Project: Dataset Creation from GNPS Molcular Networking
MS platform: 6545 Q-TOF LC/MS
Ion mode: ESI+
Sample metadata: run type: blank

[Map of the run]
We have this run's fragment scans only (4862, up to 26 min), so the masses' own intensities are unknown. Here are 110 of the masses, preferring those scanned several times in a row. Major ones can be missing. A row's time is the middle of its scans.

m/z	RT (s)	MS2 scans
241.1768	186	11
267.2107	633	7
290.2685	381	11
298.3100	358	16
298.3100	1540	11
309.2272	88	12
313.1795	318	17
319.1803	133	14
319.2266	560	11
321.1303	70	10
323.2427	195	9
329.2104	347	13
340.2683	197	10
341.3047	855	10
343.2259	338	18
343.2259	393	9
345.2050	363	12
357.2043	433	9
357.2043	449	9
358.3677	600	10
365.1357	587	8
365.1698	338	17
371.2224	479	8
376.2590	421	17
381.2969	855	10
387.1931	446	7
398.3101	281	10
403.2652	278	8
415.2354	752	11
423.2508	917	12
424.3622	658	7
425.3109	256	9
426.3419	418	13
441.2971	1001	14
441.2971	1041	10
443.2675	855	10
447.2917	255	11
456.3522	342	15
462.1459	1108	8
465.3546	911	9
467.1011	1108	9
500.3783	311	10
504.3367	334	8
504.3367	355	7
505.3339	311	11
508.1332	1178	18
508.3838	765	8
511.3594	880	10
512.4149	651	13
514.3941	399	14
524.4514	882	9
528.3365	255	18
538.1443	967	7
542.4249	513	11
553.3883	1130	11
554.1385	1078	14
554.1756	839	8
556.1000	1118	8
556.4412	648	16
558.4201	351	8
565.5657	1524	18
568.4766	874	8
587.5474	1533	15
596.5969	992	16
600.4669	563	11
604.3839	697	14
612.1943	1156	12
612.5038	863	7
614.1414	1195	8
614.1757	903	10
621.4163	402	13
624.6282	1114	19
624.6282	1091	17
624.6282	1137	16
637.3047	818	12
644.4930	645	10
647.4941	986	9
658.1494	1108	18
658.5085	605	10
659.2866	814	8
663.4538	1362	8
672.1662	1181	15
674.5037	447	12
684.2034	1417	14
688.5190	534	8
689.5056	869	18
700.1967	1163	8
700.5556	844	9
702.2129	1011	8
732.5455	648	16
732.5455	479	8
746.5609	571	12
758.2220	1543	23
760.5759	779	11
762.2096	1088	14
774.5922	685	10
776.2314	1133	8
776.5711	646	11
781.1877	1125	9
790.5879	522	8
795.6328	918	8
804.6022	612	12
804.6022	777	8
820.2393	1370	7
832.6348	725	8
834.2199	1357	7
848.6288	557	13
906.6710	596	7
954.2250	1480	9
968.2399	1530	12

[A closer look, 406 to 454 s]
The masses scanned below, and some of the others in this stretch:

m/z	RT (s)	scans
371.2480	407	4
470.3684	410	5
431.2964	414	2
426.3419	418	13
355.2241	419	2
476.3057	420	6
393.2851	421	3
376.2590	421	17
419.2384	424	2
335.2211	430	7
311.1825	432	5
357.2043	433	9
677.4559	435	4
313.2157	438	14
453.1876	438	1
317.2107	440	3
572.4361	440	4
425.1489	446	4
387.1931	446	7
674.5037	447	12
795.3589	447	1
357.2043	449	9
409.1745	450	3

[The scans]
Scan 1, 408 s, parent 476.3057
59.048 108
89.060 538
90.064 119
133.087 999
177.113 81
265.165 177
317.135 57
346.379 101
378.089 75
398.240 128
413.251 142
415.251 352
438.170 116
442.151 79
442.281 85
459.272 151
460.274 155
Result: Best ion formula, uncertain: C20H46NO11+. Estimated probability 0.88.
Peaks: 89.060 C4H9O2+ | 177.113 C8H17O4+ | 398.240 C17H36NO9+ | 415.251 C18H39O10+ | 460.274 C19H42NO11+

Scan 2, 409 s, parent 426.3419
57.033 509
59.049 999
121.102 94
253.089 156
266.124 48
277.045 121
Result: C21H48NO7+; most likely C21H44O7 as [M+NH4]+. No structure assigned. This scan alone may not settle the call. Estimated probability 0.92.
Peaks: 57.033 C3H5O+ | 59.049 C3H7O+ | 121.102 C9H13+
Structure candidates for C21H44O7 [M+NH4]+, most likely first: CC(O)COC(C)COC(C)COC(C)COC(C)COC(C)COC(C)C (in silico), p=0.09 | CC(C)OC(C)COC(C)COC(C)COC(C)COC(C)COC(C)CO, p=0.04 | something else, p=0.87

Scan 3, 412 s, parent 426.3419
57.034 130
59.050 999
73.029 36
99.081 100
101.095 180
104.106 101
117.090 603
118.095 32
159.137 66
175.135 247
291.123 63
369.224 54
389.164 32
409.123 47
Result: The ion is C21H48NO7+. Estimated probability 0.99. Class: Organooxygen compounds.
Peaks: 57.034 C3H5O+ | 59.050 C3H7O+ | 99.081 C6H11O+ | 101.095 C6H13O+ | 117.090 C6H13O2+ | 159.137 C9H19O2+ | 175.135 C12H17N+•

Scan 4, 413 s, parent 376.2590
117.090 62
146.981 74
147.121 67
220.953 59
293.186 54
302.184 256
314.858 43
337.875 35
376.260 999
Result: Best ion formula, uncertain: C21H34N3O3+. This scan alone may not settle the call.

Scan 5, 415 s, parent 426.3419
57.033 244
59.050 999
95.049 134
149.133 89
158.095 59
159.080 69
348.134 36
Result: C21H48NO7+; most likely C21H44O7 as [M+NH4]+. No structure assigned. Estimated probability 0.92. Class: Organooxygen compounds. This scan alone may not settle the call.
Peaks: 57.033 C3H5O+ | 59.050 C3H7O+ | 95.049 C6H7O+ | 149.133 C11H17+ | 159.080 C11H11O+
Structure candidates for C21H44O7 [M+NH4]+, most likely first: CC(O)COC(C)COC(C)COC(C)COC(C)COC(C)COC(C)C (in silico), p=0.09 | CC(C)OC(C)COC(C)COC(C)COC(C)COC(C)COC(C)CO, p=0.04 | something else, p=0.87

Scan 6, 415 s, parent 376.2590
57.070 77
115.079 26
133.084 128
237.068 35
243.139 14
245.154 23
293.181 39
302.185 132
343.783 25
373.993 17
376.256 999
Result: C21H34N3O3+; most likely C21H33N3O3 as [M+H]+. No structure assigned. This scan alone may not settle the call. Estimated probability 0.77.
Peaks: 57.070 C4H9+ | 243.139 C16H19O2+ | 245.154 C16H21O2+ | 302.185 C17H24N3O2+ | 376.256 C21H34N3O3+ precursor
Structure candidates for C21H33N3O3 [M+H]+, most likely first: CC(C)(C)C(=O)Nc1cc(NC(=O)C(C)(C)C)cc(NC(=O)C(C)(C)C)c1, p=0.19 | something else, p=0.81

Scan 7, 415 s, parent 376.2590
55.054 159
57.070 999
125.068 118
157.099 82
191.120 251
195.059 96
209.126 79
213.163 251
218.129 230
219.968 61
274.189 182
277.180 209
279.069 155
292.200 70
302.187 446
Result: C21H34N3O3+; most likely C21H33N3O3 as [M+H]+. No structure assigned. This scan alone may not settle the call. Estimated probability 0.77.
Peaks: 55.054 C4H7+ | 57.070 C4H9+ | 213.163 C16H21+ | 218.129 C12H16N3O+ | 277.180 C17H25O3+ | 292.200 C16H26N3O2+ | 302.187 C17H24N3O2+
Structure candidates for C21H33N3O3 [M+H]+, most likely first: CC(C)(C)C(=O)Nc1cc(NC(=O)C(C)(C)C)cc(NC(=O)C(C)(C)C)c1, p=0.19 | something else, p=0.81

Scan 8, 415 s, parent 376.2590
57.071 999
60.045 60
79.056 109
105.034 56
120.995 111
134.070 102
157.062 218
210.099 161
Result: Best ion formula, uncertain: C21H34N3O3+. This scan alone may not settle the call.

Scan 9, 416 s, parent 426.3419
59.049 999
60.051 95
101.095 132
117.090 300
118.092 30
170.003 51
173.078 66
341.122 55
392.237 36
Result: C21H48NO7+; most likely C21H44O7 as [M+NH4]+. No structure assigned. Estimated probability 0.92. Class: Organooxygen compounds. This scan alone may not settle the call.
Peaks: 59.049 C3H7O+ | 117.090 C6H13O2+
Structure candidates for C21H44O7 [M+NH4]+, most likely first: CC(O)COC(C)COC(C)COC(C)COC(C)COC(C)COC(C)C (in silico), p=0.09 | CC(C)OC(C)COC(C)COC(C)COC(C)COC(C)COC(C)CO, p=0.04 | something else, p=0.87

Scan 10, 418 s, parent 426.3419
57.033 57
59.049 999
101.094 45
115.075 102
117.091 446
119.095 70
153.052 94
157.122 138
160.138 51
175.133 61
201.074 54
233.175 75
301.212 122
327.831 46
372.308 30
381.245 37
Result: C21H48NO7+; most likely C21H44O7 as [M+NH4]+. No structure assigned. Estimated probability 0.93.
Peaks: 57.033 C3H5O+ | 59.049 C3H7O+ | 115.075 C6H11O2+ | 117.091 C6H13O2+ | 157.122 C9H17O2+ | 175.133 C9H19O3+ | 233.175 C12H25O4+
Structure candidates for C21H44O7 [M+NH4]+, most likely first: CC(O)COC(C)COC(C)COC(C)COC(C)COC(C)COC(C)C (in silico), p=0.10 | CC(C)OC(C)COC(C)COC(C)COC(C)COC(C)COC(C)CO, p=0.05 | something else, p=0.85

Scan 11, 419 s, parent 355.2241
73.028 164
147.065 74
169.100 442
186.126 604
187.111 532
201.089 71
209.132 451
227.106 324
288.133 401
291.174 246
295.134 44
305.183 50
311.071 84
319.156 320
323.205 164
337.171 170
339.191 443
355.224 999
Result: Small ions: 73.028 C3H5O2+. Tentative formulas, best first: C23H31O3+, score 0.27.

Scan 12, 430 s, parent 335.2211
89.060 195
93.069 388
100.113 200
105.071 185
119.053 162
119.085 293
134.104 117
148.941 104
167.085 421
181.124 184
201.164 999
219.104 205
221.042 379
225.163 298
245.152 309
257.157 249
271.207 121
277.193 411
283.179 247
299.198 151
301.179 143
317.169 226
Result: The ion is C20H31O4+. Estimated probability 0.98.
Peaks: 93.069 C7H9+ | 119.085 C9H11+ | 167.085 C13H11+ | 201.164 C15H21+ | 225.163 C17H21+ | 245.152 C16H21O2+ | 299.198 C20H27O2+ | 301.179 C19H25O3+

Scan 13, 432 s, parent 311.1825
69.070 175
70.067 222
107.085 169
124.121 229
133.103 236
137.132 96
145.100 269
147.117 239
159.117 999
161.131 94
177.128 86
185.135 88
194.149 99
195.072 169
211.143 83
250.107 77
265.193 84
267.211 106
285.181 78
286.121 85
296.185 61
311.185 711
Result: Small ions: 159.117 C12H15+, 147.117 C11H15+, 145.100 C11H13+, 137.132 C10H17+, 107.085 C8H11+, 69.070 C5H9+.

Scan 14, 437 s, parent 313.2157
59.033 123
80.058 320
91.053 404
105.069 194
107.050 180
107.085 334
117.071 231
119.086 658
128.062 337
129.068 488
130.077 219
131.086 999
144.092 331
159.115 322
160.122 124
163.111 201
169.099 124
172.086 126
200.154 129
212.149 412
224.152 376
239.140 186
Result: The ion is C21H29O2+. Estimated probability 0.99.
Peaks: 91.053 C7H7+ | 105.069 C8H9+ | 107.085 C8H11+ | 119.086 C9H11+ | 128.062 C10H8+• | 130.077 C10H10+• | 131.086 C10H11+ | 144.092 C11H12+• | 163.111 C11H15O+
Structure candidates for C21H28O2 [M+H]+, most likely first: dydrogesterone, CC(=O)C1CCC2C3C=CC4=CC(=O)CCC4(C)C3CCC12C, p=0.09 | Tibolone, C#CC1(O)CCC2C3C(C)CC4=C(CCC(=O)C4)C3CCC21C, p=0.05 | something else, p=0.86

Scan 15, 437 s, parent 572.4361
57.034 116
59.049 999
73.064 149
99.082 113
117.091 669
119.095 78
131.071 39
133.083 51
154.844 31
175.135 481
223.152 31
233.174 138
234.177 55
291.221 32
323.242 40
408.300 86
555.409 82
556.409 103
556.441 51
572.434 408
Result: The ion is C28H62NO10+. Estimated probability 0.97.
Peaks: 57.034 C3H5O+ | 59.049 C3H7O+ | 73.064 C4H9O+ | 117.091 C6H13O2+ | 175.135 C12H17N+• | 233.174 C12H25O4+ | 555.409 C28H59O10+ | 572.434 C28H62NO10+ precursor

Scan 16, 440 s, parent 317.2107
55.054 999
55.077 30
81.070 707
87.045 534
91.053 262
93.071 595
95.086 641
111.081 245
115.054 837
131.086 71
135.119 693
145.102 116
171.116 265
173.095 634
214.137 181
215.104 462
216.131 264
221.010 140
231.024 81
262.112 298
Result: The ion is C20H29O3+. Estimated probability 0.99.
Peaks: 55.054 C4H7+ | 81.070 C6H9+ | 91.053 C7H7+ | 95.086 C7H11+ | 111.081 C7H11O+ | 115.054 C9H7+ | 131.086 C10H11+ | 145.102 C11H13+ | 171.116 C13H15+
Structure candidates for C20H32O5 [M+H-2H2O]+, most likely first: PGI2, CCCCCC(O)C=CC1C(O)CC2OC(=CCCCC(=O)O)CC21, p=0.16 | something else, p=0.84

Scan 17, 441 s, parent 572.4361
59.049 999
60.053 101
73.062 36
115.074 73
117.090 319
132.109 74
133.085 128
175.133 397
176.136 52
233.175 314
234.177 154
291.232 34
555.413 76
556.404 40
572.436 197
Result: C28H62NO10+; most likely C28H58O10 as [M+NH4]+. No structure assigned. Estimated probability 0.92.
Peaks: 59.049 C3H7O+ | 117.090 C6H13O2+ | 133.085 C6H13O3+ | 175.133 C9H19O3+ | 233.175 C12H25O4+ | 555.413 C28H59O10+ | 572.436 C28H62NO10+ precursor
Structure candidates for C28H58O10 [M+NH4]+, most likely first: COC(C)COC(C)COC(C)COC(C)COC(C)COC(C)COC(C)COC(C)COC(C)CO, p=0.30 | COCC(C)OCC(C)OCC(C)OCC(C)OCC(C)OCC(C)OCC(C)OCC(C)OCC(C)O, p=0.27 | something else, p=0.43

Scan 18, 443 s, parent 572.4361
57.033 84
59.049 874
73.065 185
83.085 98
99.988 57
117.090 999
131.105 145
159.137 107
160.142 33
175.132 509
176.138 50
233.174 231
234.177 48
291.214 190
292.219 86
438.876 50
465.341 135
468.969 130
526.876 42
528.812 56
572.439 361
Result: C28H62NO10+; most likely C28H58O10 as [M+NH4]+. No structure assigned. Estimated probability 0.92.
Peaks: 57.033 C3H5O+ | 59.049 C3H7O+ | 73.065 C4H9O+ | 83.085 C6H11+ | 117.090 C6H13O2+ | 159.137 C9H19O2+ | 175.132 C9H19O3+ | 233.174 C12H25O4+ | 572.439 C28H62NO10+ precursor
Structure candidates for C28H58O10 [M+NH4]+, most likely first: COC(C)COC(C)COC(C)COC(C)COC(C)COC(C)COC(C)COC(C)COC(C)CO, p=0.30 | COCC(C)OCC(C)OCC(C)OCC(C)OCC(C)OCC(C)OCC(C)OCC(C)OCC(C)O, p=0.27 | something else, p=0.43

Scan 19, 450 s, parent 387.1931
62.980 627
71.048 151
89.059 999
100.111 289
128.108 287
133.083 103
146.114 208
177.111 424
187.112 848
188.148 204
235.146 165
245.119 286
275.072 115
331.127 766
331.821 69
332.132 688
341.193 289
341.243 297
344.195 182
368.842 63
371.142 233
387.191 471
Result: Best ion formula, uncertain: C19H32O6P+. This scan alone may not settle the call.

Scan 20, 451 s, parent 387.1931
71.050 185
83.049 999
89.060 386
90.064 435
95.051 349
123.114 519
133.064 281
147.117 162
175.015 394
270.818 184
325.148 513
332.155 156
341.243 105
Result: Best ion formula, uncertain: C21H27N2O5+. This scan alone may not settle the call.

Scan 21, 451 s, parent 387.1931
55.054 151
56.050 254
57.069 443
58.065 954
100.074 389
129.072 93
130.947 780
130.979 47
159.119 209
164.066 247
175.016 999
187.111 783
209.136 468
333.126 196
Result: Best ion formula, uncertain: C21H27N2O5+. This scan alone may not settle the call.

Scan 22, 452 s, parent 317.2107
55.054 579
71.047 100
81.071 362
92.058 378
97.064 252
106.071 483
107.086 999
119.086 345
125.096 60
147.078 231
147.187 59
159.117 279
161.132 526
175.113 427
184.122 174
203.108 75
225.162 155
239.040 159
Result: C20H29O3+; most likely C20H28O3 as [M+H]+. No structure assigned. Estimated probability 0.81.
Peaks: 55.054 C4H7+ | 97.064 C6H9O+ | 107.086 C8H11+ | 119.086 C9H11+ | 125.096 C8H13O+ | 159.117 C12H15+ | 161.132 C12H17+ | 175.113 C12H15O+
Structure candidates for C20H28O3 [M+H]+, most likely first: Petasin, C=C(C)C1CC2(C)C(=CC1=O)CCC(OC(=O)C(C)=CC)C2C, p=0.39 | C=C(COC(=O)C(C)=CC)C1CC2(C)C(=CC1=O)CCCC2C, p=0.09 | C=C(C)C1CC(=O)C2=CCCC(C)C2(C)C1OC(=O)C(C)=CC, p=0.08 | Isopetasin, CC=C(C)C(=O)OC1CCC2=CC(=O)C(=C(C)C)CC2(C)C1C, p=0.04 | something else, p=0.40

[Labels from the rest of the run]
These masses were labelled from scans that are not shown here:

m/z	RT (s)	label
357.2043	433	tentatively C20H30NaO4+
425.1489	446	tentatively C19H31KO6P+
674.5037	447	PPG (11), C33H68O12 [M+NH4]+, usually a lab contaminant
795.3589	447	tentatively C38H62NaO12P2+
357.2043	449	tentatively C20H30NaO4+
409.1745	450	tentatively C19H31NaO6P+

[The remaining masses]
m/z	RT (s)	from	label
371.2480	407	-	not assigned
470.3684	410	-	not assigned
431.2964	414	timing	probably [M+Na]+ of the molecule that gives 426.3419 (C21H44O7)
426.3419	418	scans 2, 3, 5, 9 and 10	probably C21H44O7 [M+NH4]+
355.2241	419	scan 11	not assigned
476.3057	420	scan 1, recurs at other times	tentatively C20H46NO11+ (perhaps background, or a peak's tail)
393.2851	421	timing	probably [M+NH4]+ of the molecule that gives 376.2590 (C21H33N3O3)
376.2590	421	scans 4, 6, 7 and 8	probably C21H33N3O3 [M+H]+
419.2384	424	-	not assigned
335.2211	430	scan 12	C20H31O4+
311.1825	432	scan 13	not assigned
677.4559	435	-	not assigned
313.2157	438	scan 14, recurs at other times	C21H29O2+ (perhaps background, or a peak's tail)
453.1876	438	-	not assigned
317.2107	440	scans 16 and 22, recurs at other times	probably C20H28O3 [M+H]+ (perhaps background, or a peak's tail)
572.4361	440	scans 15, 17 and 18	probably C28H58O10 [M+NH4]+
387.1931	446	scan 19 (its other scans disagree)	tentatively C19H32O6P+

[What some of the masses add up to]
- At 418 s, 2 masses probably come from one molecule, C21H44O7: 426.3419 [M+NH4]+ and 431.2964 [M+Na]+.
- At 421 s, 2 masses probably come from one molecule, C21H33N3O3: 376.2590 [M+H]+ and 393.2851 [M+NH4]+.